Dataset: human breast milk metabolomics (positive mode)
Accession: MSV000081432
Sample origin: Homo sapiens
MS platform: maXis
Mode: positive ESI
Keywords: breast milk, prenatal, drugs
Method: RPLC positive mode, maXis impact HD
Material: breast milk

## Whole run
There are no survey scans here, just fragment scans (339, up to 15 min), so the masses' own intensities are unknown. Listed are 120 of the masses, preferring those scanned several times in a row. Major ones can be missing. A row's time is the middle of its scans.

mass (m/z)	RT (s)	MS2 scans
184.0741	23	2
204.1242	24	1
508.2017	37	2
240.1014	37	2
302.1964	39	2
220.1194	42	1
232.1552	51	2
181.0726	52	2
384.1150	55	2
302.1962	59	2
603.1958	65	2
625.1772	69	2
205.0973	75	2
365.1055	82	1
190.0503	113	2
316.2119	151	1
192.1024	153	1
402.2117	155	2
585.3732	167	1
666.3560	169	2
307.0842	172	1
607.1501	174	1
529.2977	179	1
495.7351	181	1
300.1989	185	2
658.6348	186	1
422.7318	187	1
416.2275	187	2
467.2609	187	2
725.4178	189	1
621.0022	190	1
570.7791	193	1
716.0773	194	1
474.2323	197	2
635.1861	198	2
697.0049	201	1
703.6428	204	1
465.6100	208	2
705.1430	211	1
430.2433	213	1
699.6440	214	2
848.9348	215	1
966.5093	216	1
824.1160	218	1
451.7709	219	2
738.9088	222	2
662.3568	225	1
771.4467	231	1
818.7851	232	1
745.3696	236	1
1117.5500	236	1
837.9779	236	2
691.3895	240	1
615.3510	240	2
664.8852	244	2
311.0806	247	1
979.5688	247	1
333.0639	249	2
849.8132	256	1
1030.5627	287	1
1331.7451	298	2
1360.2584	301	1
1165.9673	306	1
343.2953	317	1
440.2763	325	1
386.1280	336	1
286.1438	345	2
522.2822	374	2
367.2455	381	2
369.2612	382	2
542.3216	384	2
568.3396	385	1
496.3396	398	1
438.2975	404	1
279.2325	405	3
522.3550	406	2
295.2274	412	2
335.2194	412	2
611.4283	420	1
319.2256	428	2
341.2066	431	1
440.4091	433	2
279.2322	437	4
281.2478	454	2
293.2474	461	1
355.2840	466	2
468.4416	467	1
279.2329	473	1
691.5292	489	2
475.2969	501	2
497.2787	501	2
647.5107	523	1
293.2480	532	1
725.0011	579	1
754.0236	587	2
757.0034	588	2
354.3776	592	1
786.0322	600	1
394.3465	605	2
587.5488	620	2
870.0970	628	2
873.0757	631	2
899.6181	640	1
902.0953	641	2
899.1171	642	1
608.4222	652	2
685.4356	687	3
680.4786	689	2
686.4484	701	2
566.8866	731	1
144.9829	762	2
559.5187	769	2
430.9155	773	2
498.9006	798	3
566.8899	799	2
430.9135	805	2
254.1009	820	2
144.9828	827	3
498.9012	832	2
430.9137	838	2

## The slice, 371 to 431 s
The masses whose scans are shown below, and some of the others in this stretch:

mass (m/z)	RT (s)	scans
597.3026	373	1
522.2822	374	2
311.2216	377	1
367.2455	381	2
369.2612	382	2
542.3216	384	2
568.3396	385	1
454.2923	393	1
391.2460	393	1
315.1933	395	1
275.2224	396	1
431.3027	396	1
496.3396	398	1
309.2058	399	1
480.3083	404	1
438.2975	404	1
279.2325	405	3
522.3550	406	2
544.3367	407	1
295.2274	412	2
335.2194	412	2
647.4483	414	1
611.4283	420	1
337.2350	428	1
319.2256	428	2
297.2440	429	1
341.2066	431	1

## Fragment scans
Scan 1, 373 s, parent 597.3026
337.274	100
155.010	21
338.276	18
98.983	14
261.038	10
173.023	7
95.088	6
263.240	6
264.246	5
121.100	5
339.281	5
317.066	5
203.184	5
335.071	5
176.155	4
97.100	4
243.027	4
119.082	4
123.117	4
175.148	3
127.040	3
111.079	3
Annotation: Tentatively the lipid LPI 18:2 (C27H49O12P, [M+H]+).
Assigned peaks: 97.100 C7H13+; 98.983 H4O4P+; 121.100 C9H13+; 155.010 C3H8O5P+; 263.240 C18H31O+; 335.071 C9H20O11P+; 337.274 C21H37O3+

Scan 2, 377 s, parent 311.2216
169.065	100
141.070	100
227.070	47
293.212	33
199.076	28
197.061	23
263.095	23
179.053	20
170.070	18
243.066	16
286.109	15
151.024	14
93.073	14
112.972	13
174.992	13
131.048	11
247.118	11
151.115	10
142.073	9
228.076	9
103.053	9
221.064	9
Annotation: Ion formula C18H31O4+; adduct and structure open. This scan alone may not settle the call. Much of the strong signal is not assigned to this ion.

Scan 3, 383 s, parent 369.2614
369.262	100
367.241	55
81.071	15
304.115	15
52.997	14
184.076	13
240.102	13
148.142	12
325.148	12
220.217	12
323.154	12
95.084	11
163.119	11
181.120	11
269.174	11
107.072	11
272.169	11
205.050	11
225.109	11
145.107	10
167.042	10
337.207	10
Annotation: Small ions: 81.071 C6H9+. No formula scored well. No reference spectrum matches.

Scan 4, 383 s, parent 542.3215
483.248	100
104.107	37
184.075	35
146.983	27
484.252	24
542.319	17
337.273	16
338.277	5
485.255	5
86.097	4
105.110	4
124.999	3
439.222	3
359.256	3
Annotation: Likely formula C26H50NO7P ([M+Na]+, ion C26H50NNaO7P+). Class: Glycerophospholipids.
Assigned peaks: 86.097 C5H12N+; 104.107 C5H14NO+; 146.983 C2H5NaO4P+; 483.248 C23H41NaO7P+ loss of C3H9N; 542.319 C26H50NNaO7P+ (precursor)

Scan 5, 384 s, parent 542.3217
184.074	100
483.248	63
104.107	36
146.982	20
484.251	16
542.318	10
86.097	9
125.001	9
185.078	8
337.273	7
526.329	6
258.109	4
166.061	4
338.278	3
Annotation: Tentative composition C26H50NNaO7P+. Class: Glycerophospholipids.
Assigned peaks: 86.097 C5H12N+; 104.107 C5H14NO+; 146.982 C2H5NaO4P+; 483.248 C23H41NaO7P+ loss of C3H9N; 542.318 C26H50NNaO7P+ (precursor)

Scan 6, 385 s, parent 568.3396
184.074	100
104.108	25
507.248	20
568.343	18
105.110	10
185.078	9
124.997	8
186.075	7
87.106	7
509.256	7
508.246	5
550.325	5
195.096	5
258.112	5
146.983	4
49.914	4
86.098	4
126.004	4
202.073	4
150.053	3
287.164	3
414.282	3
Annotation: Probably LPC 22:6, C30H50NO7P, as [M+H]+.
Assigned peaks: 104.108 C5H14NO+; 146.983 C4H4O4P+; 186.075 C8H12NO4+; 550.325 C30H49NO6P+ loss of H2O; 568.343 C30H51NO7P+ (precursor)

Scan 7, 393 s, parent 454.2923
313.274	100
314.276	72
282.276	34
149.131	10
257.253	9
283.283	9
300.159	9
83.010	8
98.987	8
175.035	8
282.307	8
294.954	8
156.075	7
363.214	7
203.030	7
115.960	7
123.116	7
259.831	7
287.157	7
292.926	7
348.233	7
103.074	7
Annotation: Fragments are those of a lysophosphatidylethanolamine. Mass fits LPE 16:0, C21H44NO7P, as [M+H]+. Branching and the place of the chain on the backbone are not determined.
Assigned peaks: 103.074 C5H11O2+; 123.116 C9H15+; 149.131 C11H17+; 175.035 C3H12O6P+; 300.159 C11H27NO6P+ loss of C10H18O; 313.274 C19H37O3+ loss of C2H8NO4P; 348.233 C17H35NO4P+ loss of C4H10O3

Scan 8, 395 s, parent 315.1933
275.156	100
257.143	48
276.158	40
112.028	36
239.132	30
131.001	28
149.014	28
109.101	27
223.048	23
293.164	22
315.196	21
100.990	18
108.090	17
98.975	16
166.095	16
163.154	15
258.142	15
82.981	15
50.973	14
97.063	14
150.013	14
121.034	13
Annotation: Tentative composition C20H27O3+. This scan alone may not settle the call. Much of the strong signal is not assigned to this ion.

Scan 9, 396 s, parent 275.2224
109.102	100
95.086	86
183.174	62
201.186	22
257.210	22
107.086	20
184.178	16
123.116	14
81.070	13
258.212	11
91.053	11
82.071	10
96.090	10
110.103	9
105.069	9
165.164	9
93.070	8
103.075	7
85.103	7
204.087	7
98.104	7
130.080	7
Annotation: Tentatively the lipid MG 12:0 (C15H30O4, [M+H]+).
Assigned peaks: 81.070 C6H9+; 91.053 C7H7+; 93.070 C7H9+; 95.086 C7H11+; 103.075 C5H11O2+ loss of C10H20O2; 105.069 C8H9+; 107.086 C8H11+; 109.102 C8H13+; 123.116 C9H15+; 165.164 C12H21+; 183.174 C12H23O+ loss of C3H8O3; 201.186 C12H25O2+ loss of C3H6O2; 257.210 C15H29O3+ loss of H2O

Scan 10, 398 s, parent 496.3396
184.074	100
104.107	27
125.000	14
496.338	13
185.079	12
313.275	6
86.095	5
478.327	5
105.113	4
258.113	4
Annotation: LPC 16:0, C24H50NO7P, [M+H]+; lysophosphatidylcholine by its class-specific fragments. Branching and the place of the chain on the backbone are not determined.
Assigned peaks: 86.095 C5H12N+; 104.107 C5H14NO+; 125.000 C2H6O4P+; 184.074 C5H15NO4P+; 313.275 C19H37O3+ loss of C5H14NO4P; 478.327 C24H49NO6P+ loss of H2O; 496.338 C24H51NO7P+ (precursor)

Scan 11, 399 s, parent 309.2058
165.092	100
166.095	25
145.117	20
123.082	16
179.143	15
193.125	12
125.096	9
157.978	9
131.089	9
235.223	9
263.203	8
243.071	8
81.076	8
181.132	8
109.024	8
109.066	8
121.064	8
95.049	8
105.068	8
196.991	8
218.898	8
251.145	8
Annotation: Tentative composition C18H29O4+.
Assigned peaks: 95.049 C6H7O+; 109.066 C7H9O+; 121.064 C8H9O+ loss of C10H20O3; 123.082 C8H11O+ loss of C10H18O3; 125.096 C8H13O+ loss of C10H16O3; 165.092 C10H13O2+ loss of C8H16O2; 179.143 C12H19O+ loss of C6H10O3; 193.125 C12H17O2+ loss of C6H12O2; 263.203 C17H27O2+ loss of CH2O2

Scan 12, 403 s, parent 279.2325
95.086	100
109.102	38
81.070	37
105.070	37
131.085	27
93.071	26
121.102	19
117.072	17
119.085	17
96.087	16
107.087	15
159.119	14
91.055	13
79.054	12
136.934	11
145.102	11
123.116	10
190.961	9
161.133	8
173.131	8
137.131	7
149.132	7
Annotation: Probably FA 18:3, C18H30O2, as [M+H]+.
Assigned peaks: 79.054 C6H7+; 81.070 C6H9+ loss of C12H22O2; 91.055 C7H7+ loss of C11H24O2; 93.071 C7H9+ loss of C11H22O2; 95.086 C7H11+ loss of C11H20O2; 105.070 C8H9+ loss of C10H22O2; 107.087 C8H11+ loss of C10H20O2; 109.102 C8H13+ loss of C10H18O2; 119.085 C9H11+ loss of C9H20O2; 121.102 C9H13+ loss of C9H18O2; 123.116 C9H15+ loss of C9H16O2; 131.085 C10H11+; 145.102 C11H13+; 149.132 C11H17+ loss of C7H14O2; 161.133 C12H17+ loss of C6H14O2

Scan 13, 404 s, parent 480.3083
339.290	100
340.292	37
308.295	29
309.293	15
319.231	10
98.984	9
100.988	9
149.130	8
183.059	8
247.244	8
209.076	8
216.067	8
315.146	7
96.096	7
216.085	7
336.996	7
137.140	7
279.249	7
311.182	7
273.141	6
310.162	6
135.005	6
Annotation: Level 3: LPE 18:1 | C23H46NO7P | [M+H]+.
Assigned peaks: 98.984 H4O4P+; 100.988 C3HO4+; 247.244 C18H31+; 308.295 C20H38NO+ loss of C3H9O6P; 319.231 C20H31O3+; 339.290 C21H39O3+ loss of C2H8NO4P

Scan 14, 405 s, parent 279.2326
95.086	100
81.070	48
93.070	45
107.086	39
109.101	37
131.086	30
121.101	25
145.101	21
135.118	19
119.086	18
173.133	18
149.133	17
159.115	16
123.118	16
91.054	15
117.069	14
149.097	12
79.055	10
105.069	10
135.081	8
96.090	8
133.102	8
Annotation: Probably FA 18:3, C18H30O2, as [M+H]+.
Assigned peaks: 79.055 C6H7+; 81.070 C6H9+ loss of C12H22O2; 91.054 C7H7+ loss of C11H24O2; 93.070 C7H9+ loss of C11H22O2; 95.086 C7H11+ loss of C11H20O2; 105.069 C8H9+ loss of C10H22O2; 107.086 C8H11+ loss of C10H20O2; 109.101 C8H13+ loss of C10H18O2; 117.069 C9H9+; 119.086 C9H11+ loss of C9H20O2; 121.101 C9H13+ loss of C9H18O2; 123.118 C9H15+ loss of C9H16O2; 131.086 C10H11+; 133.102 C10H13+ loss of C8H18O2; 135.081 C9H11O+ loss of C9H20O; 135.118 C10H15+ loss of C8H16O2; 145.101 C11H13+; 149.097 C10H13O+ loss of C8H18O; 149.133 C11H17+ loss of C7H14O2

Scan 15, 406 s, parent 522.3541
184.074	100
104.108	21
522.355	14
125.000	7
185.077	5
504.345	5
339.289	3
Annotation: lysophosphatidylcholine; LPC 18:1; C26H52NO7P; [M+H]+.
Assigned peaks: 104.108 C5H14NO+; 125.000 C2H6O4P+; 184.074 C5H15NO4P+; 504.345 C26H51NO6P+ loss of H2O; 522.355 C26H53NO7P+ (precursor)

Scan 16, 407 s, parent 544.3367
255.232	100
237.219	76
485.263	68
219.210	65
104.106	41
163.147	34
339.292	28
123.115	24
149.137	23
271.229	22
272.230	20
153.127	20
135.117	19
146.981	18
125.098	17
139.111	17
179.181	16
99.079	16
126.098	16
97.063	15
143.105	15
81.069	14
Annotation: Appears at about the same time as scan 15, and together they fit one molecule, C26H52NO7P, as [M+H]+ there and [M+Na]+ here. Tentatively the lipid LPC 18:1 (C26H52NO7P, [M+Na]+). This scan alone may not settle the call.
Assigned peaks: 81.069 C6H9+; 97.063 C4H10NaO+; 99.079 C6H11O+; 104.106 C5H14NO+; 125.098 C8H13O+; 135.117 C10H15+; 143.105 C8H15O2+; 146.981 C2H5NaO4P+; 153.127 C10H17O+; 179.181 C13H23+; 255.232 C16H31O2+; 271.229 C16H31O3+; 339.292 C21H39O3+; 485.263 C23H43NaO7P+ loss of C3H9N

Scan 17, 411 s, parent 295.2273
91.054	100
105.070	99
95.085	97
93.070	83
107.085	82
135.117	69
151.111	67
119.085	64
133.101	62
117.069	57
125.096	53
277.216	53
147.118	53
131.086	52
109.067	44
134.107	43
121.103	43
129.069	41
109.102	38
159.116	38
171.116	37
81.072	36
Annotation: Ion formula C18H31O3+; adduct and structure open.
Assigned peaks: 91.054 C7H7+; 93.070 C7H9+; 95.085 C7H11+; 105.070 C8H9+ loss of C10H22O3; 107.085 C8H11+ loss of C10H20O3; 109.067 C7H9O+ loss of C11H22O2; 109.102 C8H13+ loss of C10H18O3; 117.069 C9H9+; 119.085 C9H11+ loss of C9H20O3; 125.096 C8H13O+ loss of C10H18O2; 129.069 C10H9+; 131.086 C10H11+; 133.101 C10H13+ loss of C8H18O3; 135.117 C10H15+ loss of C8H16O3; 147.118 C11H15+ loss of C7H16O3; 151.111 C10H15O+ loss of C8H16O2; 159.116 C12H15+; 277.216 C18H29O2+ loss of H2O

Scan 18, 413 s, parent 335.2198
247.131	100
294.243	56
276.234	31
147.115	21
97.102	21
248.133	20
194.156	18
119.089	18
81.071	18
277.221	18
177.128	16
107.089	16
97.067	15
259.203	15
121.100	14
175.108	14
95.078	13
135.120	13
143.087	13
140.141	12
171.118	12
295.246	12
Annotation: Tentative composition C18H32NaO4+. This scan alone may not settle the call. Much of the strong signal is not assigned to this ion.

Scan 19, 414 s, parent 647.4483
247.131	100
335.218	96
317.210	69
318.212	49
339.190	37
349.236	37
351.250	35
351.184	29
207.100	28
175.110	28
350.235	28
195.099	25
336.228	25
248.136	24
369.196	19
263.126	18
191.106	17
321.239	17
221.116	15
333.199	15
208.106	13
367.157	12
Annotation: Tentative composition C36H64NaO8+. This scan alone may not settle the call.
Assigned peaks: 195.099 C9H16NaO3+; 247.131 C13H20NaO3+; 321.239 C18H34NaO3+; 335.218 C18H32NaO4+; 351.184 C19H27O6+

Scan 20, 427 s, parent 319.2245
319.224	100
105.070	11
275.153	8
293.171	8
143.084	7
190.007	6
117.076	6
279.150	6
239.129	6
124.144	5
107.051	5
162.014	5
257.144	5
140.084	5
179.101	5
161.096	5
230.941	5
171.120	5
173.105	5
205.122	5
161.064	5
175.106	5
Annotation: Tentative composition C18H32NaO3+. Another ion of the same compound would help confirm this.

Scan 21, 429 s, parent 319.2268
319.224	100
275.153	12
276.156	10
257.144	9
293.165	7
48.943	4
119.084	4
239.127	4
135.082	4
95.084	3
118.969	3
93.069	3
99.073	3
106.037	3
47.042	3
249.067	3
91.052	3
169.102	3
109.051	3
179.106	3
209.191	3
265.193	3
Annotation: Tentative composition C20H31O3+.

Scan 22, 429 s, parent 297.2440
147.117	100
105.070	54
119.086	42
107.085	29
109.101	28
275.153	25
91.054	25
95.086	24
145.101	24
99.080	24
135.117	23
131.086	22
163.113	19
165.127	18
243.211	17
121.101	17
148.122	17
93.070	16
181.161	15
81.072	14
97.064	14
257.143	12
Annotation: Ion formula C18H33O3+; adduct and structure open. This scan alone may not settle the call.
Assigned peaks: 91.054 C7H7+; 93.070 C7H9+; 95.086 C7H11+; 97.064 C6H9O+; 99.080 C6H11O+ loss of C12H22O2; 105.070 C8H9+; 107.085 C8H11+ loss of C10H22O3; 109.101 C8H13+ loss of C10H20O3; 119.086 C9H11+; 121.101 C9H13+ loss of C9H20O3; 131.086 C10H11+; 135.117 C10H15+ loss of C8H18O3; 145.101 C11H13+; 147.117 C11H15+; 163.113 C11H15O+; 165.127 C11H17O+ loss of C7H16O2; 243.211 C18H27+ loss of 3 H2O

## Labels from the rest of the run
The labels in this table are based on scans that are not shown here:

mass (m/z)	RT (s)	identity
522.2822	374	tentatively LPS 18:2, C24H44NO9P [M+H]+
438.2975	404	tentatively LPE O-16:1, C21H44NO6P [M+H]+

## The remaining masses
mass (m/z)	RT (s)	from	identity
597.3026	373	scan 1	tentatively LPI 18:2, C27H49O12P [M+H]+
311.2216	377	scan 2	probably C18H31O4+ (the spectrum may be mixed)
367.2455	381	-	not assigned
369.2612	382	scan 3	not assigned
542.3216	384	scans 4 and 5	probably C26H50NO7P [M+Na]+
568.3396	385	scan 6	likely LPC 22:6, C30H50NO7P [M+H]+
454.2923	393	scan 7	LPE 16:0, C21H44NO7P [M+H]+
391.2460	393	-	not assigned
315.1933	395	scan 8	tentatively C20H27O3+ (the spectrum may be mixed)
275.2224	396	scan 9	tentatively MG 12:0, C15H30O4 [M+H]+
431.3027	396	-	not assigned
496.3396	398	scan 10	LPC 16:0, C24H50NO7P [M+H]+
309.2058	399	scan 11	tentatively C18H29O4+
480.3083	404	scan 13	LPE 18:1, C23H46NO7P [M+H]+
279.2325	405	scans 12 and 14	likely FA 18:3, C18H30O2 [M+H]+
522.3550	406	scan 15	LPC 18:1, C26H52NO7P [M+H]+
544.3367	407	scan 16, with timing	probably [M+Na]+ of the molecule that gives 522.3550 (LPC 18:1)
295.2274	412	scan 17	C18H31O3+
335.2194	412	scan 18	tentatively C18H32NaO4+ (the spectrum may be mixed)
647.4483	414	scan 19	tentatively C36H64NaO8+
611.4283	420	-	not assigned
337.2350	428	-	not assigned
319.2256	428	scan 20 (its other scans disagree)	tentatively C18H32NaO3+
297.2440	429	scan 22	probably C18H33O3+
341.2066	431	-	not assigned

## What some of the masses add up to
- At 406 s, 2 masses probably come from one molecule, LPC 18:1 (C26H52NO7P): 522.3550 [M+H]+ and 544.3367 [M+Na]+.